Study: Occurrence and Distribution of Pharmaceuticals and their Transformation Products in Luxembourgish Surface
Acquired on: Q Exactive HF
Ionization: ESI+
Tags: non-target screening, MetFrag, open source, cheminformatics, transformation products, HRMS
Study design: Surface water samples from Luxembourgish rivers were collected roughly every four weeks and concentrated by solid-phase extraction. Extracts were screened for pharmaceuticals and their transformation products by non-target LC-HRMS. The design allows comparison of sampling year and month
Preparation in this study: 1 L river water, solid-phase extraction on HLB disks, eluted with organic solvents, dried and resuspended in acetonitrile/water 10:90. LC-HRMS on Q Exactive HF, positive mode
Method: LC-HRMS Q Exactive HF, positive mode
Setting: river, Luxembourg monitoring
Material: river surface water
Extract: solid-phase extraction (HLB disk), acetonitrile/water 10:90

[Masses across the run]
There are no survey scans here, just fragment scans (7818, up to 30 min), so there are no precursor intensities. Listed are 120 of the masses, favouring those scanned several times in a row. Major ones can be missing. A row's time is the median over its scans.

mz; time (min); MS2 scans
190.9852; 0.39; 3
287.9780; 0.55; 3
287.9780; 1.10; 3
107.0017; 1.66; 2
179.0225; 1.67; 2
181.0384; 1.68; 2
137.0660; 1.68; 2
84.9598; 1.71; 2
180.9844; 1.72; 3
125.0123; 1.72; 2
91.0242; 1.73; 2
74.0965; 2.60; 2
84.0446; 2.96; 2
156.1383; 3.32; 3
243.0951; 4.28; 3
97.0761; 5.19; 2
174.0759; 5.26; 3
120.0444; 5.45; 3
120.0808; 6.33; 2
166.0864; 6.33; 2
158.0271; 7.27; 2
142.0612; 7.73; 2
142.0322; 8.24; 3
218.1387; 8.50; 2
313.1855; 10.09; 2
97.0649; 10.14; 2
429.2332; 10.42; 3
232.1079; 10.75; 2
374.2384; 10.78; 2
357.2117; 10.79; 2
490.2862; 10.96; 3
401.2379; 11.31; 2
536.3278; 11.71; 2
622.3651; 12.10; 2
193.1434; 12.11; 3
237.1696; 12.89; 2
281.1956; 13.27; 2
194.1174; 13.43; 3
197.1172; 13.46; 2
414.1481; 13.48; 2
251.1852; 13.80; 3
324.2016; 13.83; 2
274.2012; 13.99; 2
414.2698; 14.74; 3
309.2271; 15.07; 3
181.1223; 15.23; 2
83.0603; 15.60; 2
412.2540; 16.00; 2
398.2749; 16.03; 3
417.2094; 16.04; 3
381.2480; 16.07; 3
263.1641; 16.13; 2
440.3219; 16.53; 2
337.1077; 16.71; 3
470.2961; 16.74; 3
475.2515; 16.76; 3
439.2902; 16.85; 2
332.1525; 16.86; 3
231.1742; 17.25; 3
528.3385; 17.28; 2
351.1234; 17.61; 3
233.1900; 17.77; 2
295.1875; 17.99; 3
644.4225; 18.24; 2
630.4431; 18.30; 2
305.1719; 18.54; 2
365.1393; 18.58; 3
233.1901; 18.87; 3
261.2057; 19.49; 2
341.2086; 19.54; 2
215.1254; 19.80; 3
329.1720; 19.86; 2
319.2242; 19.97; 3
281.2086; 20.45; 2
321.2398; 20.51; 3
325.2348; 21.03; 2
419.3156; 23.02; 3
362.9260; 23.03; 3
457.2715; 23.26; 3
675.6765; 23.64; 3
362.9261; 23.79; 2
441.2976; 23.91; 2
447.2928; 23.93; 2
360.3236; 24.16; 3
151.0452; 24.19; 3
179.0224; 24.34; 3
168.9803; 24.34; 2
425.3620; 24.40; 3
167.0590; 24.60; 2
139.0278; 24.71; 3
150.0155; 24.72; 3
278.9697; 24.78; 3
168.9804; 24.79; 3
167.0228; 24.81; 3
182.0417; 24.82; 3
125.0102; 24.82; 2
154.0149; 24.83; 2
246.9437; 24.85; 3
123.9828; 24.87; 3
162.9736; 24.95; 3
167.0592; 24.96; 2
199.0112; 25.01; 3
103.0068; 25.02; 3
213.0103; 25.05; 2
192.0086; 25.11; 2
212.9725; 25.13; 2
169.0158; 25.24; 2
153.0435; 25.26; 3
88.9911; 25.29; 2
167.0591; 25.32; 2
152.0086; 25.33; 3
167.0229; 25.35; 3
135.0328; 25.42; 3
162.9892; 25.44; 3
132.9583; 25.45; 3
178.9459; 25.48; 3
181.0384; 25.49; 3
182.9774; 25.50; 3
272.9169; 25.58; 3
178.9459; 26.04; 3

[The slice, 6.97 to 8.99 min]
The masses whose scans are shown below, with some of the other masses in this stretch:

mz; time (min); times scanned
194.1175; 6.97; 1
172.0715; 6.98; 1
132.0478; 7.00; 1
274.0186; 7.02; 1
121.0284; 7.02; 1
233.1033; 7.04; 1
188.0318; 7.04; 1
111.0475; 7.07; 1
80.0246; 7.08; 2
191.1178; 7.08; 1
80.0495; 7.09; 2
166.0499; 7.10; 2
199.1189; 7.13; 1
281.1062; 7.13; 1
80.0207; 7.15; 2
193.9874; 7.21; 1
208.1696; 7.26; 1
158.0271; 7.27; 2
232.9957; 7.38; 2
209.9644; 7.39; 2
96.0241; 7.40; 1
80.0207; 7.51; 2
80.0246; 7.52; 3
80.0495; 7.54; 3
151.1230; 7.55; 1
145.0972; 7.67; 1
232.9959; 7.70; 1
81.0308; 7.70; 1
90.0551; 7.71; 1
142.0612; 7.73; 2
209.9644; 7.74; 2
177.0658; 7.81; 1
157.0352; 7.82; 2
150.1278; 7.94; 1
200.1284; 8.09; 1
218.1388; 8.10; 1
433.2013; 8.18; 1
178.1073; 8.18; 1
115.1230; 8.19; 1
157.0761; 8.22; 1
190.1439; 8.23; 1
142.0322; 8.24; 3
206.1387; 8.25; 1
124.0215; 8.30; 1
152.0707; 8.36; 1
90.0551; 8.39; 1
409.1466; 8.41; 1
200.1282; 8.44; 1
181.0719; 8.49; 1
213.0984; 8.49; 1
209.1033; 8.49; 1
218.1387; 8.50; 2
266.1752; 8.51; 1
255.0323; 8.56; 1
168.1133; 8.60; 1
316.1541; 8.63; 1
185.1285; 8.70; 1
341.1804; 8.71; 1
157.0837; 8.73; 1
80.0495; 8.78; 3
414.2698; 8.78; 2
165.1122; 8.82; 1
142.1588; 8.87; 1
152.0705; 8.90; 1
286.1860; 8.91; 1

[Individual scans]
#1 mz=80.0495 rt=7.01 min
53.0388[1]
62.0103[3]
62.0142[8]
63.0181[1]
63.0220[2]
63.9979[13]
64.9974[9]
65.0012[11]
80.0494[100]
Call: Ion formula probably C5H6N+.

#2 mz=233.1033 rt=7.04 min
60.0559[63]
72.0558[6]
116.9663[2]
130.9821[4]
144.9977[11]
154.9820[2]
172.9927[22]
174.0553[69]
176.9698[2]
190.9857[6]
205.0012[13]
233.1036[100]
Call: Ion formula probably C11H13N4O2+.
Peaks: 233.1036 = C11H13N4O2+ (precursor) | 174.0553 = C10H8NO2+ (loss of CH5N3)

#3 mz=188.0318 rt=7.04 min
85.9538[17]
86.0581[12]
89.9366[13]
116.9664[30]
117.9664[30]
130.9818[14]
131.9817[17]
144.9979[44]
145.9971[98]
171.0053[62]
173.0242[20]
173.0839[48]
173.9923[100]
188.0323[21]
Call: Ion formula C8H7NNaO3+; adduct and structure open. This ion alone may not settle the call.

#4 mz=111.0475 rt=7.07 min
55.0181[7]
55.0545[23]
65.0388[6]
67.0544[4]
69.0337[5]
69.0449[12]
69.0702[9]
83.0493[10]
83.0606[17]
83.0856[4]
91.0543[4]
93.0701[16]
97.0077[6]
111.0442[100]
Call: No confident formula. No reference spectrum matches.

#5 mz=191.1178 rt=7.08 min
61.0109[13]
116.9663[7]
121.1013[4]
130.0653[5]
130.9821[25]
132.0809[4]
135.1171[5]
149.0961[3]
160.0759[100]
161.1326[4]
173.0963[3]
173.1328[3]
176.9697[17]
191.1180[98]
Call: C11H15N2O+; most likely C11H14N2O as [M+H]+. No structure assigned.
Ranked candidates for C11H14N2O [M+H]+: N-Methylserotonin, CNCCc1c[nH]c2ccc(O)cc12 (0.21) | alline, CN1CCC2(O)c3ccccc3NC12 (0.05) | something else (0.74)
Peaks: 191.1180 = C11H15N2O+ (precursor) | 160.0759 = C10H10NO+ (loss of CH5N) | 135.1171 = C10H15+ (loss of CN2O) | 132.0809 = C9H10N+ (loss of C2H5NO) | 130.0653 = C9H8N+ (loss of C2H7NO) | 121.1013 = C9H13+ (loss of C2H2N2O)

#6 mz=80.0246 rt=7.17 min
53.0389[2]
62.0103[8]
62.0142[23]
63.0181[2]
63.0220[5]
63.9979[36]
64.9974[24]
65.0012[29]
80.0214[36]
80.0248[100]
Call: Ion formula C2H7OS+; adduct and structure open. The selected precursor is its M+1 isotope peak.

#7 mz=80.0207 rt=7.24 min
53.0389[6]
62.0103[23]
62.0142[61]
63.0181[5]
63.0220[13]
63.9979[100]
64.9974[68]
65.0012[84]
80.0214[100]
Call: Losses from the precursor: H2O to 62.0103. No confident formula. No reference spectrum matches.

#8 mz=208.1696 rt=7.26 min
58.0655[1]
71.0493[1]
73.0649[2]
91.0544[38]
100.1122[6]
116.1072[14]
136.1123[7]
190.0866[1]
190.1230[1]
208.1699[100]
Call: Ion formula C13H22NO+; adduct and structure open.
Ranked candidates for C13H22NO [M]+: C[N+](C)(CCCCO)Cc1ccccc1 (in silico) (0.14) | CCC(O)C[N+](C)(C)Cc1ccccc1 (in silico) (0.08) | something else (0.78)
Peaks: 208.1699 = C13H22NO+ (precursor) | 136.1123 = C9H14N+ (loss of C4H8O) | 116.1072 = C6H14NO+ (loss of C7H8) | 100.1122 = C6H14N+ (loss of C7H8O) | 91.0544 = C7H7+ (loss of C6H15NO) | 73.0649 = C4H9O+ (loss of C9H13N)

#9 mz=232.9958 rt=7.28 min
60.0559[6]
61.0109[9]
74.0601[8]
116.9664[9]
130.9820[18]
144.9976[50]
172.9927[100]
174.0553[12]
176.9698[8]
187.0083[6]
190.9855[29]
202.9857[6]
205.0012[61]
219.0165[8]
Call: Losses from the precursor: CO to 205.0012, C2H2O to 190.9855. No confident formula. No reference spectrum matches.

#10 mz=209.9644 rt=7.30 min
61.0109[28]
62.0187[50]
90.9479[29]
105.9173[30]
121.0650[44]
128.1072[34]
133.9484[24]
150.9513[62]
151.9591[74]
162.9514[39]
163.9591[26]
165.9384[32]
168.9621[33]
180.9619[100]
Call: Reads as inorganic or metal-containing ion.

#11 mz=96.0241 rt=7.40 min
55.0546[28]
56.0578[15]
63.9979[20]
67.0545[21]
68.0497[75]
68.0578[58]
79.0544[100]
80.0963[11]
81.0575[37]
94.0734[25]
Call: Losses from the precursor: CH4O to 63.9979. No confident formula. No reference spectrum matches.

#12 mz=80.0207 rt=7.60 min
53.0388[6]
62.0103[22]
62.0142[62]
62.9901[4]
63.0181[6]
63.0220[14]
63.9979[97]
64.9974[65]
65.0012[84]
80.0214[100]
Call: Losses from the precursor: H2O to 62.0103. No confident formula. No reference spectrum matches.

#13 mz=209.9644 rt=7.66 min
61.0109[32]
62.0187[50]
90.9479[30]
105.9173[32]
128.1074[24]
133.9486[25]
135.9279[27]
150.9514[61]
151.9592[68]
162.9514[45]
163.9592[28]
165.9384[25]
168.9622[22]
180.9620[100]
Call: Reads as inorganic or metal-containing ion.

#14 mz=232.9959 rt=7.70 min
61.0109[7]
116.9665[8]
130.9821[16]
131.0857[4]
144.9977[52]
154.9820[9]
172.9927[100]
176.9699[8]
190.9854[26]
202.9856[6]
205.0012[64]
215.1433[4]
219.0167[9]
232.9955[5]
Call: Losses from the precursor: CO to 205.0012, C2H2O to 190.9854. No confident formula. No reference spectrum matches.

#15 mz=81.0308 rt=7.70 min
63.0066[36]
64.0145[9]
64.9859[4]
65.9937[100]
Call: Ion formula probably C3H6NaO+. This ion alone may not settle the call.

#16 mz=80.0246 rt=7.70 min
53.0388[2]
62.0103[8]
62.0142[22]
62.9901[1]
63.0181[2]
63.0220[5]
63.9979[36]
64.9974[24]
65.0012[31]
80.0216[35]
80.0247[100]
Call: Ion formula C2H7OS+; adduct and structure open. The selected precursor is its M+1 isotope peak.

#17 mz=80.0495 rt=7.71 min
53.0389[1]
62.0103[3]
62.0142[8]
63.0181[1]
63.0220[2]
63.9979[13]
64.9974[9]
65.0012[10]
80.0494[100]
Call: Ion formula probably C5H6N+.

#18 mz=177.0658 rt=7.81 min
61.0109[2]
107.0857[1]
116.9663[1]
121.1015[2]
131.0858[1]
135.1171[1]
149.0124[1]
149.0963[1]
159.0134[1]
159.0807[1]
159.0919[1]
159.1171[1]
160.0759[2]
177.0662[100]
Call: No confident formula. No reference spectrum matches.

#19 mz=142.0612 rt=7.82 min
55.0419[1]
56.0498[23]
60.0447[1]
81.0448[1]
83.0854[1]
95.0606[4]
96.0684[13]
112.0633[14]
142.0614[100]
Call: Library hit: dimetridazole; C5H7N3O2; [M+H]+; Cc1ncc([N+](=O)[O-])n1C.
Peaks: 142.0614 = C5H8N3O2+ (precursor) | 81.0448 = C4H5N2+ (loss of CH3NO2) | 56.0498 = C3H6N+ (loss of C2H2N2O2)

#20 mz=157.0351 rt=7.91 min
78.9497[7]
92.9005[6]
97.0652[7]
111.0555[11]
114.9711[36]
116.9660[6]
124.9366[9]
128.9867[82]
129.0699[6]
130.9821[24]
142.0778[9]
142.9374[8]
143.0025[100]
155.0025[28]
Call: Ion formula probably C4H13O2S2+. This ion alone may not settle the call.

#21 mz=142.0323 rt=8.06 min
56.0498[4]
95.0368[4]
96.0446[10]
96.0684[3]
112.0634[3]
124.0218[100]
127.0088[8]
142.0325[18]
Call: Ion formula C6H8NOS+; adduct and structure open.
Peaks: 142.0325 = C6H8NOS+ (precursor) | 124.0218 = C6H6NS+ (loss of H2O) | 96.0446 = C5H6NO+ (loss of CH2S) | 56.0498 = C3H6N+ (loss of C3H2OS)

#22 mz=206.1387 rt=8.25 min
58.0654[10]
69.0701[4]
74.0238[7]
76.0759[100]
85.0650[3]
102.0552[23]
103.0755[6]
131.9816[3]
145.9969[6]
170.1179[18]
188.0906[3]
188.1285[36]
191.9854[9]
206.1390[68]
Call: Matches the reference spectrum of Dexpanthenol. Formula C9H19NO4, ion [M+H]+, structure CC(C)(CO)C(O)C(=O)NCCCO.
Peaks: 206.1390 = C9H20NO4+ (precursor) | 188.1285 = C9H18NO3+ (loss of H2O) | 170.1179 = C9H16NO2+ (loss of 2 H2O) | 103.0755 = C5H11O2+ from *C(O)C(C)(C)CO | 102.0552 = C4H8NO2+ from *C(=O)NCCCO | 85.0650 = C5H9O+ (loss of C4H11NO3) | 76.0759 = C3H10NO+ (loss of C6H10O3) | 74.0238 = C2H4NO2+ (loss of C7H16O2) | 69.0701 = C5H9+ (loss of C4H11NO4) | 58.0654 = C3H8N+ (loss of C6H12O4)

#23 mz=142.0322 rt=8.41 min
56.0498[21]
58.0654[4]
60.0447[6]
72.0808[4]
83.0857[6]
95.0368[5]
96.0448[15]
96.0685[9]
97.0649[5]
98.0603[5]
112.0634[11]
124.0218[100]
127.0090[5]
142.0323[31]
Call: Ion formula C6H8NOS+; adduct and structure open.
Peaks: 142.0323 = C6H8NOS+ (precursor) | 124.0218 = C6H6NS+ (loss of H2O) | 98.0603 = C5H8NO+ (loss of CS) | 96.0448 = C5H6NO+ (loss of CH2S) | 60.0447 = C2H6NO+ (loss of C4H2S) | 56.0498 = C3H6N+ (loss of C3H2OS)

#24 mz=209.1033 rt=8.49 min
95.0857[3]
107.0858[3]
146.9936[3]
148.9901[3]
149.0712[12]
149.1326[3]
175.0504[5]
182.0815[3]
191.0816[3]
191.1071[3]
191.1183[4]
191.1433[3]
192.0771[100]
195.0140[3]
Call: Ion formula C9H13N4O2+; adduct and structure open.
Peaks: 192.0771 = C9H10N3O2+ (loss of NH3) | 149.0712 = C8H9N2O+ (loss of CH4N2O)

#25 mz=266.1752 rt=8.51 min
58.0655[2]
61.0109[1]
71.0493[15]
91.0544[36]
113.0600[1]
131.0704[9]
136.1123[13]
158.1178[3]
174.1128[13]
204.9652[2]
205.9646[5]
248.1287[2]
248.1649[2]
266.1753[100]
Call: Ion formula C15H24NO3+; adduct and structure open.
Peaks: 266.1753 = C15H24NO3+ (precursor) | 248.1649 = C15H22NO2+ (loss of H2O) | 174.1128 = C8H16NO3+ (loss of C7H8) | 158.1178 = C8H16NO2+ (loss of C7H8O) | 136.1123 = C9H14N+ (loss of C6H10O3) | 131.0704 = C6H11O3+ (loss of C9H13N) | 113.0600 = C6H9O2+ (loss of C9H15NO) | 91.0544 = C7H7+ (loss of C8H17NO3) | 71.0493 = C4H7O+ (loss of C11H17NO2) | 58.0655 = C3H8N+

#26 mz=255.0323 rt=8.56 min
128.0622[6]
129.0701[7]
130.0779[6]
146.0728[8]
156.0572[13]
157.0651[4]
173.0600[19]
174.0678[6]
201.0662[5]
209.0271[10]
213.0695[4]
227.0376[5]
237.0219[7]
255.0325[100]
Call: Ion formula C11H11O5S+; adduct and structure open.
Peaks: 255.0325 = C11H11O5S+ (precursor) | 237.0219 = C11H9O4S+ (loss of H2O) | 227.0376 = C10H11O4S+ (loss of CO) | 209.0271 = C10H9O3S+ (loss of CH2O2) | 174.0678 = C11H10O2+• | 173.0600 = C11H9O2+ (loss of H2O3S) | 157.0651 = C11H9O+ (loss of H2O4S) | 156.0572 = C11H8O+• | 146.0728 = C10H10O+• | 130.0779 = C10H10+• | 129.0701 = C10H9+ (loss of CH2O5S) | 128.0622 = C10H8+•

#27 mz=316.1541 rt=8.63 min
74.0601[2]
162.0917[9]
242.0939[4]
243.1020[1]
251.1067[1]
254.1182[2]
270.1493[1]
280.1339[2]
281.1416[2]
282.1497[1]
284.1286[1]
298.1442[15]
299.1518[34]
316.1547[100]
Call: C18H22NO4+; most likely C18H21NO4 as [M+H]+. No structure assigned.
Ranked candidates for C18H21NO4 [M+H]+: Codeine-N-oxide, COc1ccc2c3c1OC1C(O)C=CC4C(C2)[N+](C)([O-])CCC341 (0.27) | Cc1ccc2c3c1OC1C(=O)CCC4(O)C(C2)[N+](C)([O-])CCC314 (0.17) | something else (0.56)
Peaks: 316.1547 = C18H22NO4+ (precursor) | 299.1518 = C18H21NO3+• | 298.1442 = C18H20NO3+ (loss of H2O) | 280.1339 = C18H18NO2+ (loss of 2 H2O) | 254.1182 = C16H16NO2+ (loss of C2H6O2) | 242.0939 = C15H14O3+• | 162.0917 = C10H12NO+ (loss of C8H10O3) | 74.0601 = C3H8NO+

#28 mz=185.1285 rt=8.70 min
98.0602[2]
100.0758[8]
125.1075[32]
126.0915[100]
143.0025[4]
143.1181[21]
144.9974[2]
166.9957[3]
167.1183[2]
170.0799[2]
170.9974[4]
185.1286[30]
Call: Ion formula C9H17N2O2+; adduct and structure open.
Peaks: 185.1286 = C9H17N2O2+ (precursor) | 143.1181 = C7H15N2O+ (loss of C2H2O) | 126.0915 = C7H12NO+ (loss of C2H5NO) | 125.1075 = C7H13N2+ (loss of C2H4O2) | 100.0758 = C5H10NO+ (loss of C4H7NO)

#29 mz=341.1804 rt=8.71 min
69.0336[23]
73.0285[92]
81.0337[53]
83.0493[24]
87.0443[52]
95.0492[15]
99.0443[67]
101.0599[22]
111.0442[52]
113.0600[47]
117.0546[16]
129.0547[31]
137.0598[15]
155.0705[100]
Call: C14H29O9+; most likely C14H28O9 as [M+H]+. No structure assigned.
Peaks: 155.0705 = C8H11O3+ | 137.0598 = C8H9O2+ | 129.0547 = C6H9O3+ | 117.0546 = C5H9O3+ | 113.0600 = C6H9O2+ | 111.0442 = C6H7O2+ | 101.0599 = C5H9O2+ | 99.0443 = C5H7O2+ | 95.0492 = C6H7O+ | 87.0443 = C4H7O2+ | 83.0493 = C5H7O+ | 81.0337 = C5H5O+ | 73.0285 = C3H5O2+ | 69.0336 = C4H5O+

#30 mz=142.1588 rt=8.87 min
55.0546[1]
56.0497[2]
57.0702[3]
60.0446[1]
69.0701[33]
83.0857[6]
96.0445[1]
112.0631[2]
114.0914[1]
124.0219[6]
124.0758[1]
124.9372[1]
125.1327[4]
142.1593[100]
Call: Ion formula C9H20N+; adduct and structure open.
Peaks: 142.1593 = C9H20N+ (precursor) | 125.1327 = C9H17+ (loss of NH3) | 83.0857 = C6H11+ (loss of C3H9N) | 69.0701 = C5H9+ (loss of C4H11N) | 57.0702 = C4H9+ (loss of C5H11N) | 56.0497 = C3H6N+ (loss of C6H14) | 55.0546 = C4H7+ (loss of C5H13N)

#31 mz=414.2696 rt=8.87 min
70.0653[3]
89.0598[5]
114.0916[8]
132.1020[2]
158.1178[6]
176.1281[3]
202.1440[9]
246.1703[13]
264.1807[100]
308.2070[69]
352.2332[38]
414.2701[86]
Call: Ion formula C18H40NO9+; adduct and structure open.
Peaks: 414.2701 = C18H40NO9+ (precursor) | 352.2332 = C16H34NO7+ (loss of C2H6O2) | 308.2070 = C14H30NO6+ (loss of C4H10O3) | 264.1807 = C12H26NO5+ (loss of C6H14O4) | 202.1440 = C10H20NO3+ | 158.1178 = C8H16NO2+ | 114.0916 = C6H12NO+ | 89.0598 = C4H9O2+

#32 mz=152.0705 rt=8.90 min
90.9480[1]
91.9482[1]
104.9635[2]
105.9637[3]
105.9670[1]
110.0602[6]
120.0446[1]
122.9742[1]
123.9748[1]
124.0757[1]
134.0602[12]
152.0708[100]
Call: Ion formula C8H10NO2+; adduct and structure open.
Ranked candidates for C8H9NO2 [M+H]+: Acetaminophen, CC(=O)Nc1ccc(O)cc1 (0.06) | 2,6,7,8-tetrahydro-1,2-benzoxazin-5-one, O=C1CCCC2=C1C=CNO2 (0.04) | something else (0.90)
Peaks: 152.0708 = C8H10NO2+ (precursor) | 134.0602 = C8H8NO+ (loss of H2O) | 124.0757 = C7H10NO+ (loss of CO) | 120.0446 = C7H6NO+ (loss of CH4O) | 110.0602 = C6H8NO+ (loss of C2H2O)

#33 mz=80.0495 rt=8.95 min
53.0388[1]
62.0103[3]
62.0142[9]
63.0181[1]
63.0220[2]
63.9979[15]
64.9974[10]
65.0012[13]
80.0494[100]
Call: Ion formula probably C5H6N+.

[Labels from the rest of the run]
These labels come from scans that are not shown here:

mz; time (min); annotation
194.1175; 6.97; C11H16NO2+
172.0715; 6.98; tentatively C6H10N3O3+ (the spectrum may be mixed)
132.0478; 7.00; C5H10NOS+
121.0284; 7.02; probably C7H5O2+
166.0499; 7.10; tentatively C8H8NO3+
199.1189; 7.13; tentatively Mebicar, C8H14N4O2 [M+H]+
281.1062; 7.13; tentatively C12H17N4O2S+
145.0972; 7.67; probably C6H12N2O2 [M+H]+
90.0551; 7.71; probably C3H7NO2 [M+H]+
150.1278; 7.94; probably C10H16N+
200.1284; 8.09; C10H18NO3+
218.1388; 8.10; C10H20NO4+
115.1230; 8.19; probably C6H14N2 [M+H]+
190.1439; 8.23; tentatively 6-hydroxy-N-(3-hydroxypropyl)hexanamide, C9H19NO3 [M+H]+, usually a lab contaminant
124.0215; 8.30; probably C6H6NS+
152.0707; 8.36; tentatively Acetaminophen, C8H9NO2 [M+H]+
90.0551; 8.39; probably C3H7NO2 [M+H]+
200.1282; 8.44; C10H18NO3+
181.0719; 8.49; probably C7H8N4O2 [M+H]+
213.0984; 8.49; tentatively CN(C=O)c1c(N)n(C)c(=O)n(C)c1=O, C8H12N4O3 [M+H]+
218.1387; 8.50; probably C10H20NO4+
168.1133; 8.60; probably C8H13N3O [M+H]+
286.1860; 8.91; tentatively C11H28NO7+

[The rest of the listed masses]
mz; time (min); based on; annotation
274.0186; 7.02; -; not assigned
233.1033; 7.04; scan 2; tentatively C11H13N4O2+
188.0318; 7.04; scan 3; probably C8H7NNaO3+
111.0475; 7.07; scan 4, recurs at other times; not assigned (perhaps background, or a peak's tail)
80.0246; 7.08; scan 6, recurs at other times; perhaps an isotope peak of C2H7OS+ (perhaps background, or a peak's tail)
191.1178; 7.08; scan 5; probably C11H14N2O [M+H]+
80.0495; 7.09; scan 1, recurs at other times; tentatively C5H6N+ (perhaps background, or a peak's tail)
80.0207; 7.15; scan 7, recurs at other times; not assigned (perhaps background, or a peak's tail)
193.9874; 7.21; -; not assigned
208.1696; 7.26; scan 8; C13H22NO+
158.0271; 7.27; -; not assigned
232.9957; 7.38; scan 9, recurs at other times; not assigned (perhaps background, or a peak's tail)
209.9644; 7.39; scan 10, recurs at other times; probably an inorganic or metal-containing ion (perhaps background, or a peak's tail)
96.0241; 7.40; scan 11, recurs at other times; not assigned (perhaps background, or a peak's tail)
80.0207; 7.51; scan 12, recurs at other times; not assigned (perhaps background, or a peak's tail)
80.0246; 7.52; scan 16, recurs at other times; perhaps an isotope peak of C2H7OS+ (perhaps background, or a peak's tail)
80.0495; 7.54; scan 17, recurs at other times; tentatively C5H6N+ (perhaps background, or a peak's tail)
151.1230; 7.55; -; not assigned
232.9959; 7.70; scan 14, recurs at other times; not assigned (perhaps background, or a peak's tail)
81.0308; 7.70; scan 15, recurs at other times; tentatively C3H6NaO+ (perhaps background, or a peak's tail)
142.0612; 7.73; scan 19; putatively dimetridazole, C5H7N3O2 [M+H]+
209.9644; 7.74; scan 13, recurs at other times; probably an inorganic or metal-containing ion (perhaps background, or a peak's tail)
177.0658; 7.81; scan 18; not assigned
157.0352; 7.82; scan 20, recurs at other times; tentatively C4H13O2S2+ (perhaps background, or a peak's tail)
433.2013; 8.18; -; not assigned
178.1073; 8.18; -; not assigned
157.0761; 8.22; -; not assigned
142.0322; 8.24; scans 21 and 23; C6H8NOS+
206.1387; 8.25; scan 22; putatively Dexpanthenol, C9H19NO4 [M+H]+
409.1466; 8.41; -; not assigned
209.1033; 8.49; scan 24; C9H13N4O2+
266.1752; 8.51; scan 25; C15H24NO3+
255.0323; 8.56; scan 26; C11H11O5S+
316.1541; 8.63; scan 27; probably C18H21NO4 [M+H]+
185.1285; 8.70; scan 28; C9H17N2O2+
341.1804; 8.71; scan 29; probably C14H28O9 [M+H]+
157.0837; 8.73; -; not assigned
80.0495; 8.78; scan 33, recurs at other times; tentatively C5H6N+ (perhaps background, or a peak's tail)
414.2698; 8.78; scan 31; C18H40NO9+
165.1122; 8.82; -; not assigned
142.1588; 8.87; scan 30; C9H20N+
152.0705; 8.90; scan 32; C8H10NO2+